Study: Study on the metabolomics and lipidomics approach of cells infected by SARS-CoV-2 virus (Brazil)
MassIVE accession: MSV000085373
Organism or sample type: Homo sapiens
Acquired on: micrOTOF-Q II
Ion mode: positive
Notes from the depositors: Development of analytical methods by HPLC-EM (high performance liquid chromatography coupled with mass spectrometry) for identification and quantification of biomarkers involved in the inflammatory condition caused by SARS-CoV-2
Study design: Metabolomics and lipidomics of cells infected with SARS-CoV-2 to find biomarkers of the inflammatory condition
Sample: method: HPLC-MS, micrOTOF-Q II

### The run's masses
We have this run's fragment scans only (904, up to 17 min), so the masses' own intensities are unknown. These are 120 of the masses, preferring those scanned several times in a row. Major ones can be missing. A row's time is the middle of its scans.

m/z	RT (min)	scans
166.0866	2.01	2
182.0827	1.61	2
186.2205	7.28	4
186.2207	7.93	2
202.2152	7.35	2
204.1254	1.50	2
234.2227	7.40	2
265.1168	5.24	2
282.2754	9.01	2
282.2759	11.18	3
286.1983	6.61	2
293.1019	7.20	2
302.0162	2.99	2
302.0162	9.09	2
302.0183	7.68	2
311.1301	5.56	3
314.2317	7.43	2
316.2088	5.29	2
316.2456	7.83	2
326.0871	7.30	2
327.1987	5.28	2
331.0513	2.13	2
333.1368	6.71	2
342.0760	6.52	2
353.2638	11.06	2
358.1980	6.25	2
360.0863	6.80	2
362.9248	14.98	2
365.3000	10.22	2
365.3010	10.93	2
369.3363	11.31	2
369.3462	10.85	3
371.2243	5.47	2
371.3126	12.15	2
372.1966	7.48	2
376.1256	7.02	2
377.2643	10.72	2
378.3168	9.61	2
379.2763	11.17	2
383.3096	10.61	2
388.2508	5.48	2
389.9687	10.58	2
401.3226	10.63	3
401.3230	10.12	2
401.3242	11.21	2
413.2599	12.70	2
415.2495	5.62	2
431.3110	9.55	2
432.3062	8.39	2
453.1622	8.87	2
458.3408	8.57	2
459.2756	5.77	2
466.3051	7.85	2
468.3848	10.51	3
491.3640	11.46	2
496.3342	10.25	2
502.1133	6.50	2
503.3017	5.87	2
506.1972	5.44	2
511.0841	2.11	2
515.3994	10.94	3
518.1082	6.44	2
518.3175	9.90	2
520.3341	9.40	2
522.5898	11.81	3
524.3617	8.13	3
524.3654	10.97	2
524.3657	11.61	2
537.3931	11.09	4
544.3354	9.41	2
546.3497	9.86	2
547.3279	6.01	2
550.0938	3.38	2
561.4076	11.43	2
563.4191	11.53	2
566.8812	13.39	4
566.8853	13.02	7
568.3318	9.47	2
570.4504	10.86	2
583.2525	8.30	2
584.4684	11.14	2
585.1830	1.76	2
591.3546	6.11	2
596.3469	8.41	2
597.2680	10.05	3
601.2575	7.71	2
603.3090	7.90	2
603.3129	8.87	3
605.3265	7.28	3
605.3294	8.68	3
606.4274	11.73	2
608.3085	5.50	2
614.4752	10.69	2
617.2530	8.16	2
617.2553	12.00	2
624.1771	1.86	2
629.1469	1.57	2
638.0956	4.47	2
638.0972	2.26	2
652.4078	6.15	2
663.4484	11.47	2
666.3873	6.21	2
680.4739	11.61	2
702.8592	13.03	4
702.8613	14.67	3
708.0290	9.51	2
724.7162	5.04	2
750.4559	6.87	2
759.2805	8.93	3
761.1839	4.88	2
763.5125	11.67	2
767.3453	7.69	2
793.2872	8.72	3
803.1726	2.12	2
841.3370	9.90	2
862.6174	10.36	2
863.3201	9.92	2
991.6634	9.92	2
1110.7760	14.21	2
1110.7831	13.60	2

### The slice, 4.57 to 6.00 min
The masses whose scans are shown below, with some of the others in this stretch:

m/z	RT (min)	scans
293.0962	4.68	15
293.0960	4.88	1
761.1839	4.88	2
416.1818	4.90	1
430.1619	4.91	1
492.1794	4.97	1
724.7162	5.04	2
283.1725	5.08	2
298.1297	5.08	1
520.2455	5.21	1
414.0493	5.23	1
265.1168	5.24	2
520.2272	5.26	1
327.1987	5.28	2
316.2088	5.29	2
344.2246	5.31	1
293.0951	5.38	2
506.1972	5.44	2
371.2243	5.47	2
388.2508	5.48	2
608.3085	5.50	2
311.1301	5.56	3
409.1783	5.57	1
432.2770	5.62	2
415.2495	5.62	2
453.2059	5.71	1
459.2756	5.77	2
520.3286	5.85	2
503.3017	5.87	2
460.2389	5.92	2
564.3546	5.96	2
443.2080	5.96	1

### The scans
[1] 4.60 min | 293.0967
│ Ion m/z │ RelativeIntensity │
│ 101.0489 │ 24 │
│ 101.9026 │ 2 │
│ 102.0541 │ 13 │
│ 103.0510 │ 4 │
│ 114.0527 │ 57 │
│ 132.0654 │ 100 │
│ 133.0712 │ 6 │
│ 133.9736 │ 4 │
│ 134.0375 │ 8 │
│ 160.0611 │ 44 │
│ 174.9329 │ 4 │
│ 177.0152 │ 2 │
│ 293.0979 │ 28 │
[M+H]+ of C10H16N2O8, probably EDTA, O=C(O)CN(CCN(CC(=O)O)CC(=O)O)CC(=O)O. This scan alone may not settle the call.
Ranked candidates for C10H16N2O8 [M+H]+:
- EDTA, O=C(O)CN(CCN(CC(=O)O)CC(=O)O)CC(=O)O (70%)
- O=COCN(CCN(CC(=O)O)CC(=O)O)CC(=O)O (4%)
- O=CC(O)N(CCN(CC(=O)O)CC(=O)O)CC(=O)O (4%)
- something else (22%)
Peak formulas, by exact mass:
- 102.0541 C4H8NO2+
- 132.0654 C5H10NO3+
- 160.0611 C9H8N2O+•
- 293.0979 C10H17N2O8+ (precursor)

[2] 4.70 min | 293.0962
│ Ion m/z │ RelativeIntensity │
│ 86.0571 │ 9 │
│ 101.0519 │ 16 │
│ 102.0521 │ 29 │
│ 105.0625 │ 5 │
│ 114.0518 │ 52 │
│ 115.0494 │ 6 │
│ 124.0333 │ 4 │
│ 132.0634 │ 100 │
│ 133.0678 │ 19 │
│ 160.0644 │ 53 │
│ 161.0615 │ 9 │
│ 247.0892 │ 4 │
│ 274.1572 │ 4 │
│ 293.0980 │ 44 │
Ion formula C10H17N2O8+; adduct and structure open. This scan alone may not settle the call.

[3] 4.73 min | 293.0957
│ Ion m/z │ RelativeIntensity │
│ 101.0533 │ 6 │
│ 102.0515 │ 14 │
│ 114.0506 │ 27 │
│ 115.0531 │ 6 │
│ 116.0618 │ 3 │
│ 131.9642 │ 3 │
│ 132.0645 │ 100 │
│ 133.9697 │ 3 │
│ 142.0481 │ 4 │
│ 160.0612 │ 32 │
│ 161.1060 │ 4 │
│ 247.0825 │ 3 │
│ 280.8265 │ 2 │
[M+H]+ of C10H16N2O8: EDTA, O=C(O)CN(CCN(CC(=O)O)CC(=O)O)CC(=O)O.
Ranked candidates for C10H16N2O8 [M+H]+:
- EDTA, O=C(O)CN(CCN(CC(=O)O)CC(=O)O)CC(=O)O (93%)
- something else (7%)
Peak formulas, by exact mass:
- 132.0645 C5H10NO3+
- 142.0481 C6H8NO3+
- 160.0612 C9H8N2O+•

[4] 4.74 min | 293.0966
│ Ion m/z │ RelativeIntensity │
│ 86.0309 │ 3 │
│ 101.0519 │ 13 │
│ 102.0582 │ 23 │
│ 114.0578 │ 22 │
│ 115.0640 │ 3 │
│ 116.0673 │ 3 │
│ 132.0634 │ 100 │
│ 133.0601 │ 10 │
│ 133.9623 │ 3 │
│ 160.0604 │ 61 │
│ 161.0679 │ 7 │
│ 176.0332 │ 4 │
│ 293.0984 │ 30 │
Ion formula C10H17N2O8+; adduct and structure open. This scan alone may not settle the call.

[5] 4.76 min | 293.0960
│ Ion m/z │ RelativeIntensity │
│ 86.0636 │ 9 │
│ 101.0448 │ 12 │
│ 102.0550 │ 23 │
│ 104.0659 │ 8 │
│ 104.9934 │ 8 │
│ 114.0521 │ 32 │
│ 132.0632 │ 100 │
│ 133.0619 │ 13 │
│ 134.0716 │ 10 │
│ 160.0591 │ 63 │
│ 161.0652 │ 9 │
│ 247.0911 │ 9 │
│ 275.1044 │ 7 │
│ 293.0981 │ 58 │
Tentative composition C10H17N2O8+. This scan alone may not settle the call.

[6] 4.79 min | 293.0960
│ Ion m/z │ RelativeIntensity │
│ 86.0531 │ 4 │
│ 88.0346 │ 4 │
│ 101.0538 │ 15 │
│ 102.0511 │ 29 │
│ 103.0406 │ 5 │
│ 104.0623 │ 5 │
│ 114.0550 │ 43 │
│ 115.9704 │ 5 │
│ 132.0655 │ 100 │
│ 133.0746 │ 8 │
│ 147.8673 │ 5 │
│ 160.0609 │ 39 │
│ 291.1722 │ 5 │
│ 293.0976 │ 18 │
[M+H]+ of C10H16N2O8: EDTA, O=C(O)CN(CCN(CC(=O)O)CC(=O)O)CC(=O)O. Likely class: Carboxylic acids and derivatives.
Ranked candidates for C10H16N2O8 [M+H]+:
- EDTA, O=C(O)CN(CCN(CC(=O)O)CC(=O)O)CC(=O)O (91%)
- something else (9%)
Peak formulas, by exact mass:
- 114.0550 C5H8NO2+
- 132.0655 C5H10NO3+
- 133.0746 C8H9N2+
- 160.0609 C6H10NO4+ (piece *CCN(CC(=O)O)CC(=O)O)
- 293.0976 C10H17N2O8+ (precursor)

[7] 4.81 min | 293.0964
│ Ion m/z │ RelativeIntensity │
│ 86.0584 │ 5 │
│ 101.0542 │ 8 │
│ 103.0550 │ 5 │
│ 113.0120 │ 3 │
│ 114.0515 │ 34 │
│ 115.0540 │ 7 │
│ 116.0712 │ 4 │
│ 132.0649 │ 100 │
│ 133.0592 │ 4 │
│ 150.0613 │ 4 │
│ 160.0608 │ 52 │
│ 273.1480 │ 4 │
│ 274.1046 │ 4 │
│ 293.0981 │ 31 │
Likely EDTA, O=C(O)CN(CCN(CC(=O)O)CC(=O)O)CC(=O)O or a close isomer (C10H16N2O8, [M+H]+). Likely class: Carboxylic acids and derivatives.
Ranked candidates for C10H16N2O8 [M+H]+:
- EDTA, O=C(O)CN(CCN(CC(=O)O)CC(=O)O)CC(=O)O (36%)
- O=CC(O)N(CCN(CC(=O)O)CC(=O)O)CC(=O)O (6%)
- something else (58%)
Peak formulas, by exact mass:
- 86.0584 C4H8NO+
- 103.0550 C8H7+
- 116.0712 C5H10NO2+
- 132.0649 C5H10NO3+
- 133.0592 C4H9N2O3+
- 160.0608 C6H10NO4+
- 293.0981 C10H17N2O8+ (precursor)

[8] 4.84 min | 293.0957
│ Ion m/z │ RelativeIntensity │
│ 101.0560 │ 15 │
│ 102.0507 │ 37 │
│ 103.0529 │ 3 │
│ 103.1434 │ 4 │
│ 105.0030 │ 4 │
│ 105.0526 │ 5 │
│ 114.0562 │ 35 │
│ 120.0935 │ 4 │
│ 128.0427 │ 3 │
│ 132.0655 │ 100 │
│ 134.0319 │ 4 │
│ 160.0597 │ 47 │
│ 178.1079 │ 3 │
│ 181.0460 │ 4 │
[M+H]+ of C10H16N2O8: EDTA, O=C(O)CN(CCN(CC(=O)O)CC(=O)O)CC(=O)O.
Ranked candidates for C10H16N2O8 [M+H]+:
- EDTA, O=C(O)CN(CCN(CC(=O)O)CC(=O)O)CC(=O)O (91%)
- something else (9%)
Peak formulas, by exact mass:
- 132.0655 C5H10NO3+
- 160.0597 C6H10NO4+ (piece *CCN(CC(=O)O)CC(=O)O)

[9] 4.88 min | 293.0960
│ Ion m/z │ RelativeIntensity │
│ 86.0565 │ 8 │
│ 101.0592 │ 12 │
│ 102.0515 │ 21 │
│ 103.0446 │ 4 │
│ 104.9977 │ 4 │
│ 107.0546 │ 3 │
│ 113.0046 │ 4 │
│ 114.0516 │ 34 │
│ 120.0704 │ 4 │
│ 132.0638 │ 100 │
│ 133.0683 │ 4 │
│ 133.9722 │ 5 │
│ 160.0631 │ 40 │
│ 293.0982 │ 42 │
[M+H]+ of C10H16N2O8: EDTA, O=C(O)CN(CCN(CC(=O)O)CC(=O)O)CC(=O)O.
Ranked candidates for C10H16N2O8 [M+H]+:
- EDTA, O=C(O)CN(CCN(CC(=O)O)CC(=O)O)CC(=O)O (91%)
- something else (9%)
Peak formulas, by exact mass:
- 101.0592 C5H9O2+
- 132.0638 C5H10NO3+
- 133.9722 C2NO6+
- 160.0631 C9H8N2O+•
- 293.0982 C10H17N2O8+ (precursor)

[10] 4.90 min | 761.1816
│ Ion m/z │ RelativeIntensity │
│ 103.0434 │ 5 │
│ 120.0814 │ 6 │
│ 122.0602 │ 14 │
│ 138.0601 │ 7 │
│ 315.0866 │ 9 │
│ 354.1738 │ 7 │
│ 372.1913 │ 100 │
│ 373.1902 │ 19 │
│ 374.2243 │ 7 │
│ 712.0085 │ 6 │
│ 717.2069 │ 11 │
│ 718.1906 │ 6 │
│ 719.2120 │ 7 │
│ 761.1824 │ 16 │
Small ions: 122.0602 C7H8NO+, 120.0814 C8H10N+. Formula: undetermined. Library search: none.

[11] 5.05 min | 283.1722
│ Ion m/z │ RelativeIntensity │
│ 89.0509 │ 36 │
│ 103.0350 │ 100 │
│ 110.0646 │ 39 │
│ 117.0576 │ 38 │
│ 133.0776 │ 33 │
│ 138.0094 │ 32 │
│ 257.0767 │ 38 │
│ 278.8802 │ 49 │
Ion formula C12H27O7+; adduct and structure open. This scan alone may not settle the call. Much of the strong signal is not assigned to this ion.

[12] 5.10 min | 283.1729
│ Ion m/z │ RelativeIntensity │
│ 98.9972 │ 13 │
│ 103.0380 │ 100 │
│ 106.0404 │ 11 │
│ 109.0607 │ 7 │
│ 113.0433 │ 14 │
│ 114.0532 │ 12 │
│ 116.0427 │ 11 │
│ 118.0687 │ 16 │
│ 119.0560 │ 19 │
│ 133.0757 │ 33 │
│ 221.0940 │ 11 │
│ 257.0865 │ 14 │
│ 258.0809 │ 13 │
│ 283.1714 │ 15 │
Tentative composition C12H27O7+. This scan alone may not settle the call.

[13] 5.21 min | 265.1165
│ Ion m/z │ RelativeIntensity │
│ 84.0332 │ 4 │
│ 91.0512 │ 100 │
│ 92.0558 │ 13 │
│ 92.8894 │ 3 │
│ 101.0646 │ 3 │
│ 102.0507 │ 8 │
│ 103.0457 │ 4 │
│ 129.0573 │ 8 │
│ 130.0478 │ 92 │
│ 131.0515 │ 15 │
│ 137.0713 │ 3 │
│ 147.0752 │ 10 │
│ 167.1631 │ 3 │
Ion formula C13H17N2O4+; adduct and structure open. This scan alone may not settle the call. Much of the strong signal is not assigned to this ion.

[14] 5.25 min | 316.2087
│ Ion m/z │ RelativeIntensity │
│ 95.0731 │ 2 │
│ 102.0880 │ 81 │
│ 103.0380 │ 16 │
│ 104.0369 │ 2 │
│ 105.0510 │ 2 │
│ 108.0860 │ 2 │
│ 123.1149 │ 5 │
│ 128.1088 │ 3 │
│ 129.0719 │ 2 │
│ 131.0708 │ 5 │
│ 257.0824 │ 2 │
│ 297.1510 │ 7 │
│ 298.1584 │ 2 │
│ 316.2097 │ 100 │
Tentative composition C16H30NO5+. This scan alone may not settle the call.

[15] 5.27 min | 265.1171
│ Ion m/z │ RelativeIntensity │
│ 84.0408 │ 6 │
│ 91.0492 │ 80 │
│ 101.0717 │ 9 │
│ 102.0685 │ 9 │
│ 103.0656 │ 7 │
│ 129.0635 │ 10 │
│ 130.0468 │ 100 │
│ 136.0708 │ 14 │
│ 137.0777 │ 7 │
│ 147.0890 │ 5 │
[M+H]+ of C13H16N2O4: Phenylacetylglutamine, NC(=O)CCC(NC(=O)Cc1ccccc1)C(=O)O. Much of the strong signal is not assigned to this ion.

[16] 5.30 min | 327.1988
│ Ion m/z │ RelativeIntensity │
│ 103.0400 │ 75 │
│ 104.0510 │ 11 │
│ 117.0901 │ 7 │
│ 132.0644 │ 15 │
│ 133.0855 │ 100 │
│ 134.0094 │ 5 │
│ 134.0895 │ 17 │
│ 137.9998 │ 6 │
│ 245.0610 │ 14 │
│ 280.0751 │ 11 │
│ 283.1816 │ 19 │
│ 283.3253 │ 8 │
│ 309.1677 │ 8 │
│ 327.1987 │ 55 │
[M+H]+ of C14H30O8, probably heptaethylene glycol, OCCOCCOCCOCCOCCOCCOCCO.

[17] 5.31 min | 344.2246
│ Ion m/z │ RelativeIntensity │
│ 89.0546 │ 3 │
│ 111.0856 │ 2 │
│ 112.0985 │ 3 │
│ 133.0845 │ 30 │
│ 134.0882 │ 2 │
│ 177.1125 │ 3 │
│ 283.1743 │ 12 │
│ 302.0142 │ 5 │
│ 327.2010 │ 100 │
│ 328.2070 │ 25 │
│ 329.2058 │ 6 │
Comes out with scan 16, and the two masses fit one molecule, C14H30O8, as [M+H]+ there and [M+NH4]+ here. Tentatively heptaethylene glycol, OCCOCCOCCOCCOCCOCCOCCO or a related isomer (C14H30O8, [M+NH4]+). This ion alone may not settle the call.
Peak formulas, by exact mass:
- 133.0845 C6H13O3+
- 283.1743 C12H27O7+ loss of C2H7NO
- 327.2010 C14H31O8+ loss of NH3

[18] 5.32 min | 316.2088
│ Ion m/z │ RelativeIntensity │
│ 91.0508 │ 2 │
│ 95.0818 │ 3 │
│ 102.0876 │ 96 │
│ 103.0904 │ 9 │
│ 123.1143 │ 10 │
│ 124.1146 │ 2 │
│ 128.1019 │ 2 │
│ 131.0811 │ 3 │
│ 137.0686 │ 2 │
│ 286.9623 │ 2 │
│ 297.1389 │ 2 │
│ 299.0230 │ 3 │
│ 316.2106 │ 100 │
Tentative composition C16H30NO5+. This spectrum alone may not be enough to confirm it.

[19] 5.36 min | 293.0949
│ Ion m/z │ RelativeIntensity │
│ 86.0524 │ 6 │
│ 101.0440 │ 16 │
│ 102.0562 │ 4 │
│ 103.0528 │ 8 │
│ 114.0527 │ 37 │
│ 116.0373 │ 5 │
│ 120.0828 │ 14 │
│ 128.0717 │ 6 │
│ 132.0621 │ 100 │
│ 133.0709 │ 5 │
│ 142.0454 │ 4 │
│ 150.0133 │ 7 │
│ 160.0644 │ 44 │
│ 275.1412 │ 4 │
Ion formula C10H17N2O8+; adduct and structure open. This scan alone may not settle the call.

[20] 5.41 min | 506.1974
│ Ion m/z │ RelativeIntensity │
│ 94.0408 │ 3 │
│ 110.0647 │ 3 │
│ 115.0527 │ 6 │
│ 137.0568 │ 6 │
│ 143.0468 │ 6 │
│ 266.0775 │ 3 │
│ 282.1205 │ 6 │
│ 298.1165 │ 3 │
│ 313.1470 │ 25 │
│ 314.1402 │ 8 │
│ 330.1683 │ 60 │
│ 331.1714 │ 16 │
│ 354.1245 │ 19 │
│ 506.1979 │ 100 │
C25H32NO10+; most likely C25H31NO10 as [M+H]+. No structure assigned.
Peak formulas, by exact mass:
- 115.0527 C9H7+
- 313.1470 C12H25O9+
- 330.1683 C19H24NO4+
- 354.1245 C24H18O3+•
- 506.1979 C25H32NO10+ (precursor)

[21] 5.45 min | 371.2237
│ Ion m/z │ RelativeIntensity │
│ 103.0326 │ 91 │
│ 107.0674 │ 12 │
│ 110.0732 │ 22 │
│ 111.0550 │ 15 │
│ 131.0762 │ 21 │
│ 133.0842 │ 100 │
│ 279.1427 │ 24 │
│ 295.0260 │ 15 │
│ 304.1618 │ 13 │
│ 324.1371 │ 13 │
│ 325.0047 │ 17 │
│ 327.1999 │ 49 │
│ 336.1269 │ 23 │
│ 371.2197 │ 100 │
Small ions: 111.0550 C5H7N2O+. Formula: undetermined. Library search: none.

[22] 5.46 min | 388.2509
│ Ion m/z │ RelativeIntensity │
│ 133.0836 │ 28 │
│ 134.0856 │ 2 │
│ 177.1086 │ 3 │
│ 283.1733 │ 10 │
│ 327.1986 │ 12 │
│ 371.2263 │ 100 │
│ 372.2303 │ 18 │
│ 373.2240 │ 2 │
[M+NH4]+ of C16H34O9, probably Octaethylene glycol, OCCOCCOCCOCCOCCOCCOCCOCCO.
Ranked candidates for C16H34O9 [M+NH4]+:
- Octaethylene glycol, OCCOCCOCCOCCOCCOCCOCCOCCO (88%)
- something else (12%)
Peak formulas, by exact mass:
- 283.1733 C12H27O7+ (piece *OCCOCCOCCOCCOCCOCCO)
- 327.1986 C14H31O8+ (piece *OCCOCCOCCOCCOCCOCCOCCO)
- 371.2263 C16H35O9+ loss of NH3

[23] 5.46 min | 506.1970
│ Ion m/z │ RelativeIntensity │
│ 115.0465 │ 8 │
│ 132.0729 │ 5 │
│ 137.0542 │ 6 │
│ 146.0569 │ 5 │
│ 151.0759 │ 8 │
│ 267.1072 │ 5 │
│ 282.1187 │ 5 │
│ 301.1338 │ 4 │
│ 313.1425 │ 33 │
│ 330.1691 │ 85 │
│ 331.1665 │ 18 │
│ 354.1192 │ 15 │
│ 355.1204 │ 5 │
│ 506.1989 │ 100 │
C25H32NO10+; most likely C25H31NO10 as [M+H]+. No structure assigned.
Peak formulas, by exact mass:
- 267.1072 C10H19O8+
- 282.1187 C10H20NO8+
- 313.1425 C19H21O4+
- 330.1691 C19H24NO4+
- 331.1665 C23H23O2+
- 354.1192 C16H20NO8+
- 506.1989 C25H32NO10+ (precursor)

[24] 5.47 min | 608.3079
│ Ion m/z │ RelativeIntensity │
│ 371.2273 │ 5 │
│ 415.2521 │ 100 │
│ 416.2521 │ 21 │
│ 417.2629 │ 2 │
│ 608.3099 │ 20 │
C24H50NO16+; most likely C24H46O16 as [M+NH4]+. No structure assigned.
Ranked candidates for C24H46O16 [M+NH4]+:
- O=C(O)C1OC(OCCOCCOCCOCCOCCOCCOCCOCCOCCO)C(O)C(O)C1O (in silico) (19%)
- something else (81%)
Peak formulas, by exact mass:
- 371.2273 C16H35O9+
- 415.2521 C18H39O10+
- 608.3099 C24H50NO16+ (precursor)

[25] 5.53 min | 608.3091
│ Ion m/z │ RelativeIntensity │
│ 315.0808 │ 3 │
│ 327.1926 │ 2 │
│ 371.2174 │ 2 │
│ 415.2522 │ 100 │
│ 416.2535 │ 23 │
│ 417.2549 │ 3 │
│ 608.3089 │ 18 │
C24H50NO16+; most likely C24H46O16 as [M+NH4]+. No structure assigned.
Ranked candidates for C24H46O16 [M+NH4]+:
- O=C(O)C1OC(OCCOCCOCCOCCOCCOCCOCCOCCOCCO)C(O)C(O)C1O (in silico) (19%)
- something else (81%)
Peak formulas, by exact mass:
- 415.2522 C18H39O10+
- 608.3089 C24H50NO16+ (precursor)

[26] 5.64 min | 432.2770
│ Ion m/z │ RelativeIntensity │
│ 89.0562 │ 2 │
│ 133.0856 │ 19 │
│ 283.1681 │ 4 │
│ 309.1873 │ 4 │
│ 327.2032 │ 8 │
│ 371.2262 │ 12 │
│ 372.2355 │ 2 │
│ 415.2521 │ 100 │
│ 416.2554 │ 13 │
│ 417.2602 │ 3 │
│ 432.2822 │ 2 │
[M+NH4]+ of C18H38O10, probably Nonaethylene glycol, OCCOCCOCCOCCOCCOCCOCCOCCOCCO. Likely class: Organooxygen compounds.
Ranked candidates for C18H38O10 [M+NH4]+:
- Nonaethylene glycol, OCCOCCOCCOCCOCCOCCOCCOCCOCCO (86%)
- something else (14%)
Peak formulas, by exact mass:
- 133.0856 C6H13O3+ (piece *CCOCCOCCO)
- 371.2262 C16H35O9+ (piece *OCCOCCOCCOCCOCCOCCOCCOCCO)
- 415.2521 C18H39O10+ loss of NH3
- 432.2822 C18H42NO10+ (precursor)

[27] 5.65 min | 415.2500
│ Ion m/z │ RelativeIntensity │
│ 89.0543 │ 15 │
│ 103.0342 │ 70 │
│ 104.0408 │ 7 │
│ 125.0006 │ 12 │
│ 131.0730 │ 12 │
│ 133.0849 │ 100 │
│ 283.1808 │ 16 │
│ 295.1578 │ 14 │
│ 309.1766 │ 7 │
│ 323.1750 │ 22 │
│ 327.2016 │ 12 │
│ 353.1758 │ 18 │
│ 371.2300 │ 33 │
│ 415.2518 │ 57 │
Comes out with scan 26, and the two masses fit one molecule, C18H38O10, as [M+NH4]+ there and [M+H]+ here. The ion is then C18H39O10+.

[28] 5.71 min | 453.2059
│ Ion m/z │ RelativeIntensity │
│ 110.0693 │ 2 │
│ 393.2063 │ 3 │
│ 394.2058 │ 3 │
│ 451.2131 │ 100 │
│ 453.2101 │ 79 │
Ion formula C18H38KO10+; adduct and structure open. This ion alone may not settle the call.

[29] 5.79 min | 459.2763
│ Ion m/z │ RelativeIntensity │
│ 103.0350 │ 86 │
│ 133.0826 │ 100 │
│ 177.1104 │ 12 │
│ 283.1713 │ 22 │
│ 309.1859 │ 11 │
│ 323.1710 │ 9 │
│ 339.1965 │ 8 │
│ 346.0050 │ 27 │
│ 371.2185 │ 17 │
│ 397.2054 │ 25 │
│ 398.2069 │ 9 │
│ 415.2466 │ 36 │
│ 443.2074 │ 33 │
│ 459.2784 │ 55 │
Ion formula C20H43O11+; adduct and structure open. This scan alone may not settle the call. Much of the strong signal is not assigned to this ion.

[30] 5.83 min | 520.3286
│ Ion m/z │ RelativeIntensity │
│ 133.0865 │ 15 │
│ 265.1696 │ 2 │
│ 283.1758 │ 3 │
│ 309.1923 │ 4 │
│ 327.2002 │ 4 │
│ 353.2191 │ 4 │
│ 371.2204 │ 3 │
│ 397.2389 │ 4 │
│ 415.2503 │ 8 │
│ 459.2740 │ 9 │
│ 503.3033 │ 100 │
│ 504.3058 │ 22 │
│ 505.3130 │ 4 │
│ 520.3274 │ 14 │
Ion formula C22H50NO12+; adduct and structure open. This ion alone may not settle the call.
Peak formulas, by exact mass:
- 327.2002 C14H31O8+
- 415.2503 C18H39O10+
- 503.3033 C22H47O12+ loss of NH3
- 520.3274 C22H50NO12+ (precursor)

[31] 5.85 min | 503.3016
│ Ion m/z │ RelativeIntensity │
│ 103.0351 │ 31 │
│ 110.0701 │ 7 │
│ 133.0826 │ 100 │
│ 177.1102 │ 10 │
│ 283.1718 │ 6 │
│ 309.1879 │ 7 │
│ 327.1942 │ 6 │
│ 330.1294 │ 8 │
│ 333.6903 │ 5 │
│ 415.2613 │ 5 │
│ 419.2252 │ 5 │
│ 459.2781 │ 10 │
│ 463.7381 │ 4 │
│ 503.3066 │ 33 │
Ion formula C22H47O12+; adduct and structure open. Much of the strong signal is not assigned to this ion.

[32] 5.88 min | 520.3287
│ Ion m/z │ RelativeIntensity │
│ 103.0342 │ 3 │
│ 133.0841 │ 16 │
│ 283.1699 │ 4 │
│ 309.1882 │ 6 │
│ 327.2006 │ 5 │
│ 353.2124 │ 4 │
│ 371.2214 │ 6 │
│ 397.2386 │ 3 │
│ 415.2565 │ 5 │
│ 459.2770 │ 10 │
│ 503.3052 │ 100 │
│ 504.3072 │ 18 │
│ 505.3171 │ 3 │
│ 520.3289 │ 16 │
[M+NH4]+ of C22H46O12, probably undecaethylene glycol, OCCOCCOCCOCCOCCOCCOCCOCCOCCOCCOCCO.
Ranked candidates for C22H46O12 [M+NH4]+:
- undecaethylene glycol, OCCOCCOCCOCCOCCOCCOCCOCCOCCOCCOCCO (83%)
- something else (17%)
Peak formulas, by exact mass:
- 133.0841 C6H13O3+ (piece *CCOCCOCCO)
- 327.2006 C14H31O8+ (piece *OCCOCCOCCOCCOCCOCCOCCO)
- 459.2770 C20H43O11+ (piece *OCCOCCOCCOCCOCCOCCOCCOCCOCCOCCO)
- 503.3052 C22H47O12+ loss of NH3
- 520.3289 C22H50NO12+ (precursor)

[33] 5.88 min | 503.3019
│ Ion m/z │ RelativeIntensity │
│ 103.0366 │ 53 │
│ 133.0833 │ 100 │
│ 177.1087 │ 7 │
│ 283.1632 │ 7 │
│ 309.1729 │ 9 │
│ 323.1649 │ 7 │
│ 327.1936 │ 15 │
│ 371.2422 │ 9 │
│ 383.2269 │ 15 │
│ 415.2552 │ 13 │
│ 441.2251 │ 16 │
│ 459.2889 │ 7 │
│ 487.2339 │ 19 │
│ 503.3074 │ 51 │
Appears at about the same time as scan 32, and the two masses fit one molecule, C22H46O12, as [M+NH4]+ there and [M+H]+ here. That would make the ion C22H47O12+.

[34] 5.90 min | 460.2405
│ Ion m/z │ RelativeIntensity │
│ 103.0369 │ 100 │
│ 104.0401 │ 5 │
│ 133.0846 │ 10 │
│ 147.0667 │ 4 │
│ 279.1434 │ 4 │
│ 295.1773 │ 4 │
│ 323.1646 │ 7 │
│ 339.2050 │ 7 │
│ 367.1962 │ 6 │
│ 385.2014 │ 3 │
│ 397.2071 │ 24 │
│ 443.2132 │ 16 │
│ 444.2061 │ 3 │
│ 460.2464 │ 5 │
Losses from the precursor: NH3 to 443.2132. Formula candidates: C24H34N3O6+, score 0.75. If C24H34N3O6+: assigned product ions: 443.2132 C24H31N2O6+, 397.2071 C23H29N2O4+, 339.2050 C21H27N2O2+, 323.1646 C21H23O3+. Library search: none.

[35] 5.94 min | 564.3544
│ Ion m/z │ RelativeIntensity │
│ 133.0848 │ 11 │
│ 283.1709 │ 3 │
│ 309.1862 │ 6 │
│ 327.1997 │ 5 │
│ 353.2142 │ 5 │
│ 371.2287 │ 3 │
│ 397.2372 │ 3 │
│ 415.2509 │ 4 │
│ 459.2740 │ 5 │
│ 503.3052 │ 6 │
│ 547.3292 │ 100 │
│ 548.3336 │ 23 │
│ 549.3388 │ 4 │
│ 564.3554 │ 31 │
[M+NH4]+ of C24H50O13, probably dodecaethylene glycol, OCCOCCOCCOCCOCCOCCOCCOCCOCCOCCOCCOCCO.
Ranked candidates for C24H50O13 [M+NH4]+:
- dodecaethylene glycol, OCCOCCOCCOCCOCCOCCOCCOCCOCCOCCOCCOCCO (81%)
- something else (19%)
Peak formulas, by exact mass:
- 133.0848 C6H13O3+ (piece *CCOCCOCCO)
- 327.1997 C14H31O8+ (piece *OCCOCCOCCOCCOCCOCCOCCO)
- 503.3052 C22H47O12+ (piece *OCCOCCOCCOCCOCCOCCOCCOCCOCCOCCOCCO)
- 547.3292 C24H51O13+ loss of NH3
- 564.3554 C24H54NO13+ (precursor)

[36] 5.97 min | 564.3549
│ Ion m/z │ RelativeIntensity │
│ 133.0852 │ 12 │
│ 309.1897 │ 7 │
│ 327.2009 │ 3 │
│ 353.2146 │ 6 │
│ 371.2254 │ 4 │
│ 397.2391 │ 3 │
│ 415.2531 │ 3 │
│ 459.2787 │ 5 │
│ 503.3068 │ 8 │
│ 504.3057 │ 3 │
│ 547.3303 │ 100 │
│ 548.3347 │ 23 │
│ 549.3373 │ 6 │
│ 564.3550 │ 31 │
[M+NH4]+ of C24H50O13, probably dodecaethylene glycol, OCCOCCOCCOCCOCCOCCOCCOCCOCCOCCOCCOCCO.
Ranked candidates for C24H50O13 [M+NH4]+:
- dodecaethylene glycol, OCCOCCOCCOCCOCCOCCOCCOCCOCCOCCOCCOCCO (81%)
- something else (19%)
Peak formulas, by exact mass:
- 133.0852 C6H13O3+ (piece *CCOCCOCCO)
- 309.1897 C14H29O7+ (piece *CCOCCOCCOCCOCCOCCOCCO)
- 459.2787 C20H43O11+ (piece *OCCOCCOCCOCCOCCOCCOCCOCCOCCOCCO)
- 503.3068 C22H47O12+ (piece *OCCOCCOCCOCCOCCOCCOCCOCCOCCOCCOCCO)
- 547.3303 C24H51O13+ loss of NH3
- 564.3550 C24H54NO13+ (precursor)

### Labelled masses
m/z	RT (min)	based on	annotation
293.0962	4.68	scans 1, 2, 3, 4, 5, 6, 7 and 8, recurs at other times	likely EDTA, C10H16N2O8 [M+H]+, usually a lab contaminant (perhaps background, or a peak's tail)
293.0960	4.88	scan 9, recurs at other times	EDTA, C10H16N2O8 [M+H]+, usually a lab contaminant (perhaps background, or a peak's tail)
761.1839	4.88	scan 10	not assigned
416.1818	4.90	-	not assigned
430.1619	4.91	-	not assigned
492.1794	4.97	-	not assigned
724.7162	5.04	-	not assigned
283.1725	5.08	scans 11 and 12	probably C12H27O7+ (the spectrum may be mixed), in a PEG-type series, so probably a contaminant
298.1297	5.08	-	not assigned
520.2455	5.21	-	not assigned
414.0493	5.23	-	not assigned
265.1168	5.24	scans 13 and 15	likely Phenylacetylglutamine, C13H16N2O4 [M+H]+ (the spectrum may be mixed)
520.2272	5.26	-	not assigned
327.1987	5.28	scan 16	likely heptaethylene glycol, C14H30O8 [M+H]+, usually a lab contaminant
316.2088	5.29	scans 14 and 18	tentatively C16H30NO5+
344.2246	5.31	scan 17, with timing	probably [M+NH4]+ of the molecule that gives 327.1987 (likely heptaethylene glycol), usually a lab contaminant
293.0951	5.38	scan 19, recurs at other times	probably C10H17N2O8+ (perhaps background, or a peak's tail)
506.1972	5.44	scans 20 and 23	probably C25H31NO10 [M+H]+
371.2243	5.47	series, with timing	probably [M+H]+ of the molecule that gives 388.2508 (likely Octaethylene glycol), usually a lab contaminant
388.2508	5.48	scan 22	likely Octaethylene glycol, C16H34O9 [M+NH4]+, usually a lab contaminant
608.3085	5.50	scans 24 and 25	probably C24H46O16 [M+NH4]+
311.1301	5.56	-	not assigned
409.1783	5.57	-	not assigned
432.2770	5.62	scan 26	likely Nonaethylene glycol, C18H38O10 [M+NH4]+, usually a lab contaminant
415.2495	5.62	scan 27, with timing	probably [M+H]+ of the molecule that gives 432.2770 (likely Nonaethylene glycol), usually a lab contaminant
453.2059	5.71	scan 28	probably C18H38KO10+
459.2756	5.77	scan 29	probably C20H43O11+ (the spectrum may be mixed), in a PEG-type series, so probably a contaminant
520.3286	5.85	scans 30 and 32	likely undecaethylene glycol, C22H46O12 [M+NH4]+, usually a lab contaminant
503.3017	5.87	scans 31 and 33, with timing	probably [M+H]+ of the molecule that gives 520.3286 (likely undecaethylene glycol), usually a lab contaminant
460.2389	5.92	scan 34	not assigned
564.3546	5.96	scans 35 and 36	likely dodecaethylene glycol, C24H50O13 [M+NH4]+, usually a lab contaminant
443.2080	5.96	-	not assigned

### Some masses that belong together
- At 5.28 min, 2 masses probably come from one molecule, likely heptaethylene glycol (C14H30O8), usually a lab contaminant: 327.1987 [M+H]+ and 344.2246 [M+NH4]+.
- At 5.48 min, 2 masses probably come from one molecule, likely Octaethylene glycol (C16H34O9), usually a lab contaminant: 388.2508 [M+NH4]+ and 371.2243 [M+H]+.
- At 5.62 min, 2 masses probably come from one molecule, likely Nonaethylene glycol (C18H38O10), usually a lab contaminant: 432.2770 [M+NH4]+ and 415.2495 [M+H]+.
- At 5.85 min, 2 masses probably come from one molecule, likely undecaethylene glycol (C22H46O12), usually a lab contaminant: 520.3286 [M+NH4]+ and 503.3017 [M+H]+.